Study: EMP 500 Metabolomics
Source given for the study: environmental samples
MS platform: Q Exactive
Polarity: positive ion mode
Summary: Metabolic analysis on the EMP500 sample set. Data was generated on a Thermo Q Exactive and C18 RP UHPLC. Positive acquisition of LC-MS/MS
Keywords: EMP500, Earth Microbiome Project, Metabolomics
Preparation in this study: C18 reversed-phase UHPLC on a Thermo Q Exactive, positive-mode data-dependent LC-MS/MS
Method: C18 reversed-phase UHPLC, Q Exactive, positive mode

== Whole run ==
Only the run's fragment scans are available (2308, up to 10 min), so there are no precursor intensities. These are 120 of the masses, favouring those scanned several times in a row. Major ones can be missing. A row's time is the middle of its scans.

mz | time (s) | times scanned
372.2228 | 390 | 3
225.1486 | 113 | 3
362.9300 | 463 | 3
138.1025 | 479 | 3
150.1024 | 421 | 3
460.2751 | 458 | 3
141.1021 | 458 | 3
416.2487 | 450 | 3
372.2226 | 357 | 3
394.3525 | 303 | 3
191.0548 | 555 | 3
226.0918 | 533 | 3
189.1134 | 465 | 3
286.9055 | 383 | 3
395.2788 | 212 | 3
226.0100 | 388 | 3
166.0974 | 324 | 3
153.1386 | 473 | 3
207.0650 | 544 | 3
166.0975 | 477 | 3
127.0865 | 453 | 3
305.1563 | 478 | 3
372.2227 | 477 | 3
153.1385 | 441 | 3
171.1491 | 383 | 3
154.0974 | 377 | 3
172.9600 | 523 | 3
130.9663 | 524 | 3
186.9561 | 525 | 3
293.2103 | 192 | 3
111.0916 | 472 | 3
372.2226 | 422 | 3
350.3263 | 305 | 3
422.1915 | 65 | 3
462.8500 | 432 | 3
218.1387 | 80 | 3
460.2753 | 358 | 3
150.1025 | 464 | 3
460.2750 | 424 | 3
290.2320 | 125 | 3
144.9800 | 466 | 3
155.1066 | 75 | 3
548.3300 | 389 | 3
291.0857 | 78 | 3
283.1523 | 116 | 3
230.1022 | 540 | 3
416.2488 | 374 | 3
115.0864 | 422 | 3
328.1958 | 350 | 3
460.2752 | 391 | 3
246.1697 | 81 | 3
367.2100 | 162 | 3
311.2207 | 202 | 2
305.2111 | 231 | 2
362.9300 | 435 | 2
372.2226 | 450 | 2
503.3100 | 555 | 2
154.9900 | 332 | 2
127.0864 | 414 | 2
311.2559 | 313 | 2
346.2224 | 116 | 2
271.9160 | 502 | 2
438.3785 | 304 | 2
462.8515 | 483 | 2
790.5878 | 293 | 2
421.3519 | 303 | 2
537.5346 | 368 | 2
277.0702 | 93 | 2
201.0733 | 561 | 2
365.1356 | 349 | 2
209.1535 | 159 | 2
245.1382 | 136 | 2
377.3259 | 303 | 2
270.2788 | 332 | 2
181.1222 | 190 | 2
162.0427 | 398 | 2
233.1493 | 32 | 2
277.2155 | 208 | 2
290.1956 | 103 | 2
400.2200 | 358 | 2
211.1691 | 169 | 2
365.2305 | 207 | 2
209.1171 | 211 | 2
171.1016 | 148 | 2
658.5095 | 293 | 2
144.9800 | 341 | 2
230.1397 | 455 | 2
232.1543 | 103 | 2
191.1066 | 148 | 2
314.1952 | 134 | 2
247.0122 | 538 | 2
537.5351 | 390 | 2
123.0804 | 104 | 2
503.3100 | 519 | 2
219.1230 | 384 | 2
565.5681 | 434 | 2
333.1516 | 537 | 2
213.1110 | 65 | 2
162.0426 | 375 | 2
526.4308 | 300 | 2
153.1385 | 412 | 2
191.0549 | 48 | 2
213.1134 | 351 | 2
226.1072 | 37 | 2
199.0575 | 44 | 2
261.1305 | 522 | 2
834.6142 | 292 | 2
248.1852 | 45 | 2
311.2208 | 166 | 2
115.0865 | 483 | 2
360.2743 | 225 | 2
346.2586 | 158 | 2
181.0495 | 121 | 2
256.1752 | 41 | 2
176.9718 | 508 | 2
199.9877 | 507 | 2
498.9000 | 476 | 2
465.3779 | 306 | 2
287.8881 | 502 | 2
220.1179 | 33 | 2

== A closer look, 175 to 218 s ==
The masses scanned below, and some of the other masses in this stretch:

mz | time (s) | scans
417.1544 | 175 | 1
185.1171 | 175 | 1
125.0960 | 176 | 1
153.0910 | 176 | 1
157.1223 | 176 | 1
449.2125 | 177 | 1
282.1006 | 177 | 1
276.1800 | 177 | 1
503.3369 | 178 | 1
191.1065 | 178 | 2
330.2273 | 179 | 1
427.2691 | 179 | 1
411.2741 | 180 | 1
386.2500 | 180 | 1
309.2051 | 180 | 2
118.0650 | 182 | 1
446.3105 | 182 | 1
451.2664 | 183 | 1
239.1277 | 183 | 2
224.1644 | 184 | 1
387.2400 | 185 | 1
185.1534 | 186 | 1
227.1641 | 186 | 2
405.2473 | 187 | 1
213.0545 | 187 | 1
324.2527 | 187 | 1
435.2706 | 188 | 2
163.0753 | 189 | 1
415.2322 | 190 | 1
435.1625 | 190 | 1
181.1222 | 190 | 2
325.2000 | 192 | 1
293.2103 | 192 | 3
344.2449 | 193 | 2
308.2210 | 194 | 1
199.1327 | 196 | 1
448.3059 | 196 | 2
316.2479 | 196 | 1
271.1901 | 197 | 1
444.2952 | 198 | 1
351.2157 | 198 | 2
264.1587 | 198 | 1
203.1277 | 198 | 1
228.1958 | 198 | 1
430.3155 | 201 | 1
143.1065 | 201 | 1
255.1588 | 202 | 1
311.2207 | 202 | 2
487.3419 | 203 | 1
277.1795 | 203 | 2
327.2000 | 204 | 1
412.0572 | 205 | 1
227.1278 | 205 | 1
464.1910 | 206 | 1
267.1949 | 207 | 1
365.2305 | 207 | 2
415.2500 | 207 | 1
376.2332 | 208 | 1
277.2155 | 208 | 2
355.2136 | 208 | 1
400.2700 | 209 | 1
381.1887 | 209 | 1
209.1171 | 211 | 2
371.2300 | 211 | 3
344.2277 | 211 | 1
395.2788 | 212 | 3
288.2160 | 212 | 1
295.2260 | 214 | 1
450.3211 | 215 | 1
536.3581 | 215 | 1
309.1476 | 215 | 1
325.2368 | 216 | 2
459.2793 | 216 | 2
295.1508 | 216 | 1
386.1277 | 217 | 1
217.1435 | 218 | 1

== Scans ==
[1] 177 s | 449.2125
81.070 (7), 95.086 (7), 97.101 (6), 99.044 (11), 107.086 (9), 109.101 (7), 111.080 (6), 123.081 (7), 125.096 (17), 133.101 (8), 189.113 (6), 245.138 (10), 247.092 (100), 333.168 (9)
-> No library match. Formula: undetermined. By mass alone: 133.101 C10H13+, 123.081 C8H11O+, 109.101 C8H13+, 107.086 C8H11+, 97.101 C7H13+, 95.086 C7H11+, 81.070 C6H9+.

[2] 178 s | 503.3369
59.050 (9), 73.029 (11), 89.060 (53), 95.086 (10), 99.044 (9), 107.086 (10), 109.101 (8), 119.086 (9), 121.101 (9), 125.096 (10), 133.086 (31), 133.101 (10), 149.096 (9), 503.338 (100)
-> Composition C30H47O6+; not identified further. (p = 0.98).
Assigned peaks: 59.050 = C3H7O+; 73.029 = C3H5O2+; 95.086 = C7H11+; 99.044 = C5H7O2+; 107.086 = C8H11+; 109.101 = C8H13+; 119.086 = C9H11+; 121.101 = C9H13+; 125.096 = C8H13O+; 133.101 = C10H13+; 149.096 = C10H13O+; 503.338 = C30H47O6+ (precursor)

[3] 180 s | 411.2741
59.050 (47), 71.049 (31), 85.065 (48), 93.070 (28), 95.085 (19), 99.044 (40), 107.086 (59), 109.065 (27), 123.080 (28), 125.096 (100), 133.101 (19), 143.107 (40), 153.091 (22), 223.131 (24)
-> Composition C23H39O6+; not identified further. This ion alone may not settle the call. (p = 0.93).
Assigned peaks: 59.050 = C3H7O+; 71.049 = C4H7O+; 85.065 = C5H9O+; 93.070 = C7H9+; 95.085 = C7H11+; 99.044 = C5H7O2+; 107.086 = C8H11+; 109.065 = C7H9O+; 123.080 = C8H11O+; 125.096 = C8H13O+; 133.101 = C10H13+; 143.107 = C8H15O2+; 153.091 = C9H13O2+

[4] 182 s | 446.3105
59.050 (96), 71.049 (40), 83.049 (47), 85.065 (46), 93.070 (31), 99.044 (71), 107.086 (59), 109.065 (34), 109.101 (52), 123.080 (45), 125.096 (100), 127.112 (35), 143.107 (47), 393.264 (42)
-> C23H44NO7+; most likely C23H40O7 as [M+NH4]+. No structure assigned. (p = 0.92).
Assigned peaks: 59.050 = C3H7O+; 71.049 = C4H7O+; 83.049 = C5H7O+; 85.065 = C5H9O+; 93.070 = C7H9+; 99.044 = C5H7O2+; 107.086 = C8H11+; 109.065 = C7H9O+; 109.101 = C8H13+; 123.080 = C8H11O+; 125.096 = C8H13O+; 127.112 = C8H15O+; 143.107 = C8H15O2+; 393.264 = C23H37O5+ loss of 2 H2O + NH3

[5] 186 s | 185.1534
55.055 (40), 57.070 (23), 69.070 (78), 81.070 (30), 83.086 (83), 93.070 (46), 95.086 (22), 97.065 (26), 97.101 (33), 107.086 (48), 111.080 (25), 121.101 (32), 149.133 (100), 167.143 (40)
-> Composition C11H21O2+; not identified further. (p = 1.00).
Assigned peaks: 55.055 = C4H7+; 57.070 = C4H9+; 69.070 = C5H9+; 81.070 = C6H9+; 83.086 = C6H11+; 93.070 = C7H9+; 95.086 = C7H11+ loss of C4H10O2; 97.065 = C6H9O+ loss of C5H12O; 97.101 = C7H13+ loss of C4H8O2; 107.086 = C8H11+; 111.080 = C7H11O+ loss of C4H10O; 121.101 = C9H13+; 149.133 = C11H17+ loss of 2 H2O; 167.143 = C11H19O+ loss of H2O

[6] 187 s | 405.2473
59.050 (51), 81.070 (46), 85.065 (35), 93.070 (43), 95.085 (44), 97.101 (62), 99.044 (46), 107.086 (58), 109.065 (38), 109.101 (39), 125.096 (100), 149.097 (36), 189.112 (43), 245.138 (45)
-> C20H37O8+; most likely C20H36O8 as [M+H]+. No structure assigned. (p = 0.79).
Assigned peaks: 59.050 = C3H7O+; 81.070 = C6H9+; 85.065 = C5H9O+; 93.070 = C7H9+; 95.085 = C7H11+; 97.101 = C7H13+; 99.044 = C5H7O2+; 107.086 = C8H11+; 109.065 = C7H9O+; 109.101 = C8H13+; 125.096 = C8H13O+; 149.097 = C10H13O+; 189.112 = C9H17O4+; 245.138 = C12H21O5+

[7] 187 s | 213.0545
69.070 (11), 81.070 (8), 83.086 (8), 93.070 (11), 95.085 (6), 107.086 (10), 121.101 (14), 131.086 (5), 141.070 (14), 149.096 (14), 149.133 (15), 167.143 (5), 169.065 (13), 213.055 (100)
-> Composition C13H9O3+; not identified further.

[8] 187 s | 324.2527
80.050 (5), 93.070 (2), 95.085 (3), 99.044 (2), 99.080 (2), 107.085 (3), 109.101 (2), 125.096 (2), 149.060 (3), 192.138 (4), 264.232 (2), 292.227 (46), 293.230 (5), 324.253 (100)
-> Composition C19H34NO3+; not identified further. (p = 0.98).
Assigned peaks: 80.050 = C5H6N+; 93.070 = C7H9+; 95.085 = C7H11+; 99.044 = C5H7O2+; 99.080 = C6H11O+; 107.085 = C8H11+; 109.101 = C8H13+; 125.096 = C8H13O+; 149.060 = C9H9O2+; 192.138 = C12H18NO+; 264.232 = C17H30NO+ loss of C2H4O2; 292.227 = C18H30NO2+ loss of CH4O; 324.253 = C19H34NO3+ (precursor)

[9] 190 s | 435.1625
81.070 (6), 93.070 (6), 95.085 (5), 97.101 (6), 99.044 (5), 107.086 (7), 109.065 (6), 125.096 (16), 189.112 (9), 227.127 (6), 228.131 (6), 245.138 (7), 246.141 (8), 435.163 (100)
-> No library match. Formula: undetermined. By mass alone: 109.065 C7H9O+, 107.086 C8H11+, 97.101 C7H13+, 95.085 C7H11+, 93.070 C7H9+, 81.070 C6H9+.

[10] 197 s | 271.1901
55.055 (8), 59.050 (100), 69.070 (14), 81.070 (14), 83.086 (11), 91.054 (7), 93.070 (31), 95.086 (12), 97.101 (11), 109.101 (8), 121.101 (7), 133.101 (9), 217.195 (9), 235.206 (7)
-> C15H27O4+; most likely C15H26O4 as [M+H]+. No structure assigned. (p = 0.92).
Assigned peaks: 55.055 = C4H7+; 59.050 = C3H7O+; 69.070 = C5H9+; 81.070 = C6H9+; 83.086 = C6H11+; 91.054 = C7H7+; 93.070 = C7H9+; 95.086 = C7H11+; 97.101 = C7H13+; 109.101 = C8H13+; 121.101 = C9H13+; 133.101 = C10H13+

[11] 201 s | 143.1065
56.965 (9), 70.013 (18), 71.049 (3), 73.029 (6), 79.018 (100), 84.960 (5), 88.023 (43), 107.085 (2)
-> C8H15O2+; most likely C8H14O2 as [M+H]+. No structure assigned. Some main peaks are unassigned, so the spectrum may be mixed.

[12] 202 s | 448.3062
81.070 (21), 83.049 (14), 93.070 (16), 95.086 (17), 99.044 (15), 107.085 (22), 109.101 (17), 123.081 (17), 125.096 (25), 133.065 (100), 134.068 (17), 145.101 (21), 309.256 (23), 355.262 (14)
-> C26H42NO5+; most likely C26H41NO5 as [M+H]+. No structure assigned. (p = 0.85). Likely class: Steroids and steroid derivatives. This scan alone may not settle the call.
Ranked candidates for C26H41NO5 [M+H]+: CC(CCC(=O)NCC(=O)O)C1CCC2C3CCC4CC(O)CCC4(C)C3CC(=O)C12C (in silico): 0.10; none of these: 0.90
Assigned peaks: 81.070 = C6H9+; 83.049 = C5H7O+; 93.070 = C7H9+; 95.086 = C7H11+; 99.044 = C5H7O2+; 107.085 = C8H11+; 109.101 = C8H13+; 123.081 = C8H11O+; 125.096 = C8H13O+; 133.065 = C9H9O+; 145.101 = C11H13+; 309.256 = C23H33+; 355.262 = C24H35O2+ loss of C2H7NO3

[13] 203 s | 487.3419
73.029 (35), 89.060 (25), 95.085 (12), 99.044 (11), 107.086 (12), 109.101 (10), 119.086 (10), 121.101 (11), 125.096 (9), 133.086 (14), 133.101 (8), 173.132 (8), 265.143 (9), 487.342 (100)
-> Composition C30H47O5+; not identified further. (p = 0.99). Likely class: Prenol lipids.
Assigned peaks: 73.029 = C3H5O2+; 95.085 = C7H11+; 99.044 = C5H7O2+; 107.086 = C8H11+; 109.101 = C8H13+; 119.086 = C9H11+; 121.101 = C9H13+; 125.096 = C8H13O+; 133.101 = C10H13+; 173.132 = C13H17+; 265.143 = C15H21O4+; 487.342 = C30H47O5+ (precursor)

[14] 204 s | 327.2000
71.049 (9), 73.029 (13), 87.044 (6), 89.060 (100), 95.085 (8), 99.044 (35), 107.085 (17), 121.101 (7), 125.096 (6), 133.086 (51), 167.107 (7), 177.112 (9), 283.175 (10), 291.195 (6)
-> Tentatively heptaethylene glycol, OCCOCCOCCOCCOCCOCCOCCO (C14H30O8, [M+H]+). This scan alone may not settle the call. (p = 0.50).
Ranked candidates for C14H30O8 [M+H]+: heptaethylene glycol, OCCOCCOCCOCCOCCOCCOCCO: 0.50; none of these: 0.50
Assigned peaks: 71.049 = C4H7O+; 73.029 = C3H5O2+; 87.044 = C4H7O2+; 89.060 = C4H9O2+; 95.085 = C7H11+; 99.044 = C5H7O2+; 107.085 = C8H11+; 121.101 = C9H13+; 125.096 = C8H13O+; 133.086 = C6H13O3+; 167.107 = C10H15O2+; 177.112 = C8H17O4+; 283.175 = C12H27O7+ loss of C2H4O

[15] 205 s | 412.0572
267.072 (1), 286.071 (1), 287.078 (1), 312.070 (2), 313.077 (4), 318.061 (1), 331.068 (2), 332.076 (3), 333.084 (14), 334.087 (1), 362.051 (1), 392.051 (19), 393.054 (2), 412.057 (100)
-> [M+H]+ of C17H12F3N3O4S, probably Carboxylic acid celecoxib, NS(=O)(=O)c1ccc(-n2nc(C(F)(F)F)cc2-c2ccc(C(=O)O)cc2)cc1. (p = 0.82). Likely class: Azoles.
Ranked candidates for C17H12F3N3O4S [M+H]+: Carboxylic acid celecoxib, NS(=O)(=O)c1ccc(-n2nc(C(F)(F)F)cc2-c2ccc(C(=O)O)cc2)cc1: 0.82; none of these: 0.18
Assigned peaks: 267.072 = C16H9F2N2+; 286.071 = C16H13FNOS+; 287.078 = C16H10F3N2+; 313.077 = C17H11F2N2O2+ loss of H2FNO2S; 331.068 = C17H10F3N2O2+ (*c1ccc(-n2nc(C(F)(F)F)cc2-c2ccc(C(=O)O)cc2)cc1); 332.076 = C17H11F3N2O2+•; 333.084 = C17H12F3N2O2+ (*c1ccc(-n2nc(C(F)(F)F)cc2-c2ccc(C(=O)O)cc2)cc1); 392.051 = C17H12F2N3O4S+ loss of HF; 412.057 = C17H13F3N3O4S+ (precursor)

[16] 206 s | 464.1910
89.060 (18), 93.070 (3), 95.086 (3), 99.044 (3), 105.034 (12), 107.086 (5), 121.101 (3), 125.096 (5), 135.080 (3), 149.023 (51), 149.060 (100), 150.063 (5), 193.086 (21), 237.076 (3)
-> C23H30NO9+; most likely C23H26O9 as [M+NH4]+. No structure assigned. (p = 0.97). Likely class: Benzene and substituted derivatives.
Ranked candidates for C23H26O9 [M+NH4]+: O=C(OCCOCCOC(=O)c1ccccc1C(=O)OCCOCCO)c1ccccc1 (in silico): 0.23; none of these: 0.77
Assigned peaks: 89.060 = C4H9O2+; 105.034 = C7H5O+; 107.086 = C8H11+; 125.096 = C8H13O+; 149.023 = C8H5O3+; 149.060 = C9H9O2+; 193.086 = C11H13O3+

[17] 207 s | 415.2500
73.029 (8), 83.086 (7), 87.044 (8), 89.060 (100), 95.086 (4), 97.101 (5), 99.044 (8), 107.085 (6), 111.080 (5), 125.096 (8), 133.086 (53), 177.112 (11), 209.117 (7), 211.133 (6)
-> Ion formula probably C25H35O5+. This scan alone may not settle the call. (p = 0.80).
Assigned peaks: 73.029 = C3H5O2+; 83.086 = C6H11+; 87.044 = C4H7O2+; 95.086 = C7H11+; 97.101 = C7H13+; 99.044 = C5H7O2+; 107.085 = C8H11+; 111.080 = C7H11O+; 125.096 = C8H13O+; 209.117 = C12H17O3+; 211.133 = C12H19O3+

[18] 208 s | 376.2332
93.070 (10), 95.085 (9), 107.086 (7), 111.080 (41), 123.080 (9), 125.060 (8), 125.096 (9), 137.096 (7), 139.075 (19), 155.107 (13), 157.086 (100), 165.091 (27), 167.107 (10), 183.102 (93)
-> C18H34NO7+; most likely C18H30O7 as [M+NH4]+. No structure assigned. (p = 0.99).
Assigned peaks: 93.070 = C7H9+; 95.085 = C7H11+; 107.086 = C8H11+; 111.080 = C7H11O+; 123.080 = C8H11O+; 125.060 = C7H9O2+; 125.096 = C8H13O+; 137.096 = C9H13O+; 139.075 = C8H11O2+; 155.107 = C9H15O2+; 157.086 = C8H13O3+; 165.091 = C10H13O2+; 167.107 = C10H15O2+; 183.102 = C10H15O3+

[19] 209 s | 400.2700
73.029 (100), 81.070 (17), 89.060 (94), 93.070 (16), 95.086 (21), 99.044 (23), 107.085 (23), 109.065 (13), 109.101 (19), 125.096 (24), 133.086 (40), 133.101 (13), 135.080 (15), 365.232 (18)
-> C21H38NO6+; most likely C21H34O6 as [M+NH4]+. No structure assigned. (p = 0.96).
Assigned peaks: 73.029 = C3H5O2+; 81.070 = C6H9+; 93.070 = C7H9+; 95.086 = C7H11+; 99.044 = C5H7O2+; 107.085 = C8H11+; 109.065 = C7H9O+; 109.101 = C8H13+; 125.096 = C8H13O+; 133.101 = C10H13+; 135.080 = C9H11O+; 365.232 = C21H33O5+ loss of H2O + NH3

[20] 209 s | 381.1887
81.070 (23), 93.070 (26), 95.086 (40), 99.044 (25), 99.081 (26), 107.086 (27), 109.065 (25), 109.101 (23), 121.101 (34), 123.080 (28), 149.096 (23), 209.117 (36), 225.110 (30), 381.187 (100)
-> Comes out with scan 18, and the two masses fit one molecule, C18H30O7, as [M+NH4]+ there and [M+Na]+ here. That would make the ion C18H30NaO7+.
Assigned peaks: 81.070 = C6H9+; 93.070 = C7H9+; 95.086 = C7H11+; 99.044 = C5H7O2+; 99.081 = C6H11O+; 107.086 = C8H11+; 109.065 = C7H9O+; 109.101 = C8H13+; 121.101 = C9H13+; 123.080 = C8H11O+; 149.096 = C10H13O+; 209.117 = C12H17O3+; 225.110 = C10H18NaO4+; 381.187 = C18H30NaO7+ (precursor)

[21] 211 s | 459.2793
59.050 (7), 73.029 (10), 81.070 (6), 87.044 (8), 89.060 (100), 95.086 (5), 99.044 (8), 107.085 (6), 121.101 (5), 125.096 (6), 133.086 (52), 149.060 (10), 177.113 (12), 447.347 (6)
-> Tentatively decaethylene glycol, OCCOCCOCCOCCOCCOCCOCCOCCOCCOCCO (C20H42O11, [M+H]+). (p = 0.62). Likely class: Organooxygen compounds.
Ranked candidates for C20H42O11 [M+H]+: decaethylene glycol, OCCOCCOCCOCCOCCOCCOCCOCCOCCOCCO: 0.62; none of these: 0.38
Assigned peaks: 59.050 = C3H7O+; 73.029 = C3H5O2+; 81.070 = C6H9+; 87.044 = C4H7O2+; 89.060 = C4H9O2+; 95.086 = C7H11+; 99.044 = C5H7O2+; 107.085 = C8H11+; 121.101 = C9H13+; 125.096 = C8H13O+; 133.086 = C6H13O3+; 149.060 = C9H9O2+; 177.113 = C8H17O4+

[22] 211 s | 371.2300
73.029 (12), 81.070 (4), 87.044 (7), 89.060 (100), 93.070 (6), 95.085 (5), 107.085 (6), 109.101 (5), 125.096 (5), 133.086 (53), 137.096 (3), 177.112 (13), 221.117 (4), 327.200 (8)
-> [M+H]+ of C16H34O9; probably Octaethylene glycol, OCCOCCOCCOCCOCCOCCOCCOCCO or a near isomer. (p = 0.73).
Ranked candidates for C16H34O9 [M+H]+: Octaethylene glycol, OCCOCCOCCOCCOCCOCCOCCOCCO: 0.44; none of these: 0.56
Assigned peaks: 73.029 = C3H5O2+; 81.070 = C6H9+; 87.044 = C4H7O2+; 89.060 = C4H9O2+; 93.070 = C7H9+; 95.085 = C7H11+; 107.085 = C8H11+; 109.101 = C8H13+; 125.096 = C8H13O+; 133.086 = C6H13O3+; 177.112 = C8H17O4+; 327.200 = C14H31O8+ loss of C2H4O

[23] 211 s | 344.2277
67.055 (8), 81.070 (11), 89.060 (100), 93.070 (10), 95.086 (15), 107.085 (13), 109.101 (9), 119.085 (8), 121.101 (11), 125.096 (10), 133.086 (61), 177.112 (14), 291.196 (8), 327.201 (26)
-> Tentatively heptaethylene glycol, OCCOCCOCCOCCOCCOCCOCCO (C14H30O8, [M+NH4]+). This scan alone may not settle the call. (p = 0.55).
Ranked candidates for C14H30O8 [M+NH4]+: heptaethylene glycol, OCCOCCOCCOCCOCCOCCOCCO: 0.55; none of these: 0.45
Assigned peaks: 67.055 = C5H7+; 81.070 = C6H9+; 89.060 = C4H9O2+; 93.070 = C7H9+; 95.086 = C7H11+; 107.085 = C8H11+; 109.101 = C8H13+; 119.085 = C9H11+; 121.101 = C9H13+; 125.096 = C8H13O+; 133.086 = C6H13O3+; 177.112 = C8H17O4+; 327.201 = C14H31O8+ loss of NH3

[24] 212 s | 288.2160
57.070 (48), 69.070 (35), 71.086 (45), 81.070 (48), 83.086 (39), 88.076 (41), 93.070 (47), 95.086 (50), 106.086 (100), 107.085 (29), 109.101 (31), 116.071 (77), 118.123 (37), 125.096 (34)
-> Composition C15H30NO4+; not identified further. (p = 0.90).
Assigned peaks: 57.070 = C4H9+; 69.070 = C5H9+; 71.086 = C5H11+; 81.070 = C6H9+; 83.086 = C6H11+; 88.076 = C4H10NO+; 93.070 = C7H9+; 95.086 = C7H11+; 106.086 = C4H12NO2+; 107.085 = C8H11+; 109.101 = C8H13+; 116.071 = C5H10NO2+; 118.123 = C6H16NO+; 125.096 = C8H13O+

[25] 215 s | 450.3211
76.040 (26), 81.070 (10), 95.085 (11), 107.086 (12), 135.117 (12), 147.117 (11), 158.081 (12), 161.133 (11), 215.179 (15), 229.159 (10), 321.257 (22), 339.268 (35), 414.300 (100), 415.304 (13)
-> Glycoursodeoxycholic acid, CC(CCC(=O)NCC(=O)O)C1CCC2C3C(O)CC4CC(O)CCC4(C)C3CCC12C or a close isomer (C26H43NO5, [M+H]+). (p = 0.96). Likely class: Steroids and steroid derivatives.
Assigned peaks: 76.040 = C2H6NO2+; 81.070 = C6H9+; 95.085 = C7H11+; 107.086 = C8H11+; 135.117 = C10H15+; 147.117 = C11H15+; 158.081 = C7H12NO3+; 161.133 = C12H17+; 215.179 = C16H23+; 229.159 = C16H21O+; 321.257 = C24H33+; 339.268 = C24H35O+; 414.300 = C26H40NO3+ loss of 2 H2O

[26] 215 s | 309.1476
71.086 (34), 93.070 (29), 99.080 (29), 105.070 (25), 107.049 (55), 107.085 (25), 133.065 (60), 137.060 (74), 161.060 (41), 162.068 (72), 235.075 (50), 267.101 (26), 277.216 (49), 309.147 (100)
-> Composition C20H21O3+; not identified further. (p = 0.98).
Assigned peaks: 71.086 = C5H11+; 93.070 = C7H9+; 99.080 = C6H11O+; 105.070 = C8H9+; 107.049 = C7H7O+; 107.085 = C8H11+; 133.065 = C9H9O+; 137.060 = C8H9O2+; 161.060 = C10H9O2+; 162.068 = C10H10O2+•; 235.075 = C16H11O2+ loss of C4H10O; 267.101 = C17H15O3+ loss of C3H6; 309.147 = C20H21O3+ (precursor)

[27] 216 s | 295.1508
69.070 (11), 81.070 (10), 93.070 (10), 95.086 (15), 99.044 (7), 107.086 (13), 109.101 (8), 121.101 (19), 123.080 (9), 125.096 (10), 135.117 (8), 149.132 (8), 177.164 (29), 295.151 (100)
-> Composition C14H24NaO5+; not identified further. This ion alone may not settle the call. (p = 0.94).
Assigned peaks: 69.070 = C5H9+; 81.070 = C6H9+; 93.070 = C7H9+; 95.086 = C7H11+; 99.044 = C5H7O2+; 107.086 = C8H11+; 109.101 = C8H13+; 121.101 = C9H13+; 123.080 = C8H11O+; 125.096 = C8H13O+; 135.117 = C10H15+; 149.132 = C11H17+; 177.164 = C13H21+; 295.151 = C14H24NaO5+ (precursor)

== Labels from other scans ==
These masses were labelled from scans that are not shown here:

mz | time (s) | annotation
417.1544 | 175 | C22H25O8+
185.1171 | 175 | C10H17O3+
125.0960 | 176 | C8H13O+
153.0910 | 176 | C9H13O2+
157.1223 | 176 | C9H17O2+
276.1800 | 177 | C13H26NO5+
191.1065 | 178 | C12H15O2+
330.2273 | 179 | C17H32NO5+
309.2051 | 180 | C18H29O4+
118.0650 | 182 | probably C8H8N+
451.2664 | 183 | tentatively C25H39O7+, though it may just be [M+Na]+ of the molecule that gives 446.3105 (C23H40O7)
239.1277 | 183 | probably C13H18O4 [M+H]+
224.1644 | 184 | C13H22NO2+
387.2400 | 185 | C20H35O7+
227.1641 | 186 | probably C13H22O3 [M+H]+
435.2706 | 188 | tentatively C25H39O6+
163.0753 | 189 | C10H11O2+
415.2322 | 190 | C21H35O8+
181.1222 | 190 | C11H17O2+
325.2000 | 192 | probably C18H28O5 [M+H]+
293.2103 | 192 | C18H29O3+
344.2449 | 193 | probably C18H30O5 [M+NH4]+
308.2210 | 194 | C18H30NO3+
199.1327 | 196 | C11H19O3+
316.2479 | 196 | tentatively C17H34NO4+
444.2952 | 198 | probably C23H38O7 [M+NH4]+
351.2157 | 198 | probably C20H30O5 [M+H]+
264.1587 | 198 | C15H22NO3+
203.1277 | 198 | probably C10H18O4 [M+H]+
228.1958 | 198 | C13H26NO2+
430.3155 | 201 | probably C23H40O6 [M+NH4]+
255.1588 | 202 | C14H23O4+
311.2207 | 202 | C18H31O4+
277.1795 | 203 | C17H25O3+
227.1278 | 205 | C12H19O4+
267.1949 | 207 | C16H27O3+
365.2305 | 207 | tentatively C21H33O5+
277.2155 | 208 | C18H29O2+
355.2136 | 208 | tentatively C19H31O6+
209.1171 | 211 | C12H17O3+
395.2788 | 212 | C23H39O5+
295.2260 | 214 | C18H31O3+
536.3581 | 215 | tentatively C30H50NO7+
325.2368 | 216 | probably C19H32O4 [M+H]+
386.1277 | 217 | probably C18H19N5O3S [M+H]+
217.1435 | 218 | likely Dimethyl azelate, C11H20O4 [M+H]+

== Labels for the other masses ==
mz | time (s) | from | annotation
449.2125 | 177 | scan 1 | unassigned
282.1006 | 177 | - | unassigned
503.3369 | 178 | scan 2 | C30H47O6+
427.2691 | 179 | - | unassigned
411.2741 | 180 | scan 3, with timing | probably [M+H-H2O]+ of the molecule that gives 446.3105 (C23H40O7)
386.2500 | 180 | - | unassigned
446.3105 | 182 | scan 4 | probably C23H40O7 [M+NH4]+
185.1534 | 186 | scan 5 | C11H21O2+
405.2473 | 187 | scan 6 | probably C20H36O8 [M+H]+
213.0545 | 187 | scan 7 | probably C13H9O3+
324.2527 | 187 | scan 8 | C19H34NO3+
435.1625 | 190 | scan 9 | unassigned
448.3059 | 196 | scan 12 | probably C26H41NO5 [M+H]+
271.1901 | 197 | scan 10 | probably C15H26O4 [M+H]+
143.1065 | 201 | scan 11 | probably C8H14O2 [M+H]+ (the spectrum may be mixed)
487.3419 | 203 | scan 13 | C30H47O5+
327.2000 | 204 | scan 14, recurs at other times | tentatively heptaethylene glycol, C14H30O8 [M+H]+, usually a lab contaminant (perhaps background, or a peak's tail)
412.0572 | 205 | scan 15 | likely Carboxylic acid celecoxib, C17H12F3N3O4S [M+H]+
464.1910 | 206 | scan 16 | probably C23H26O9 [M+NH4]+
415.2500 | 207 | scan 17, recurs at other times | tentatively C25H35O5+ (perhaps background, or a peak's tail)
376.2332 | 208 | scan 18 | probably C18H30O7 [M+NH4]+
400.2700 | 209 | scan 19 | probably C21H34O6 [M+NH4]+
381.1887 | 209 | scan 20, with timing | probably [M+Na]+ of the molecule that gives 376.2332 (C18H30O7)
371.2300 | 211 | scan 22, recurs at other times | likely Octaethylene glycol or an isomer, C16H34O9 [M+H]+, usually a lab contaminant (perhaps background, or a peak's tail)
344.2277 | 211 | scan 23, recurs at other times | tentatively heptaethylene glycol, C14H30O8 [M+NH4]+, usually a lab contaminant (perhaps background, or a peak's tail)
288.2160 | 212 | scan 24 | C15H30NO4+
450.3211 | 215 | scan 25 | Glycoursodeoxycholic acid or an isomer, C26H43NO5 [M+H]+
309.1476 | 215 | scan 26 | C20H21O3+
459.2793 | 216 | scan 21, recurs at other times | tentatively decaethylene glycol, C20H42O11 [M+H]+, usually a lab contaminant (perhaps background, or a peak's tail)
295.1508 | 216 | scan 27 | probably C14H24NaO5+

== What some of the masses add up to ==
- At 182 s, 2 masses probably come from one molecule, C23H40O7: 446.3105 [M+NH4]+ and 411.2741 [M+H-H2O]+.
- At 208 s, 2 masses probably come from one molecule, C18H30O7: 376.2332 [M+NH4]+ and 381.1887 [M+Na]+.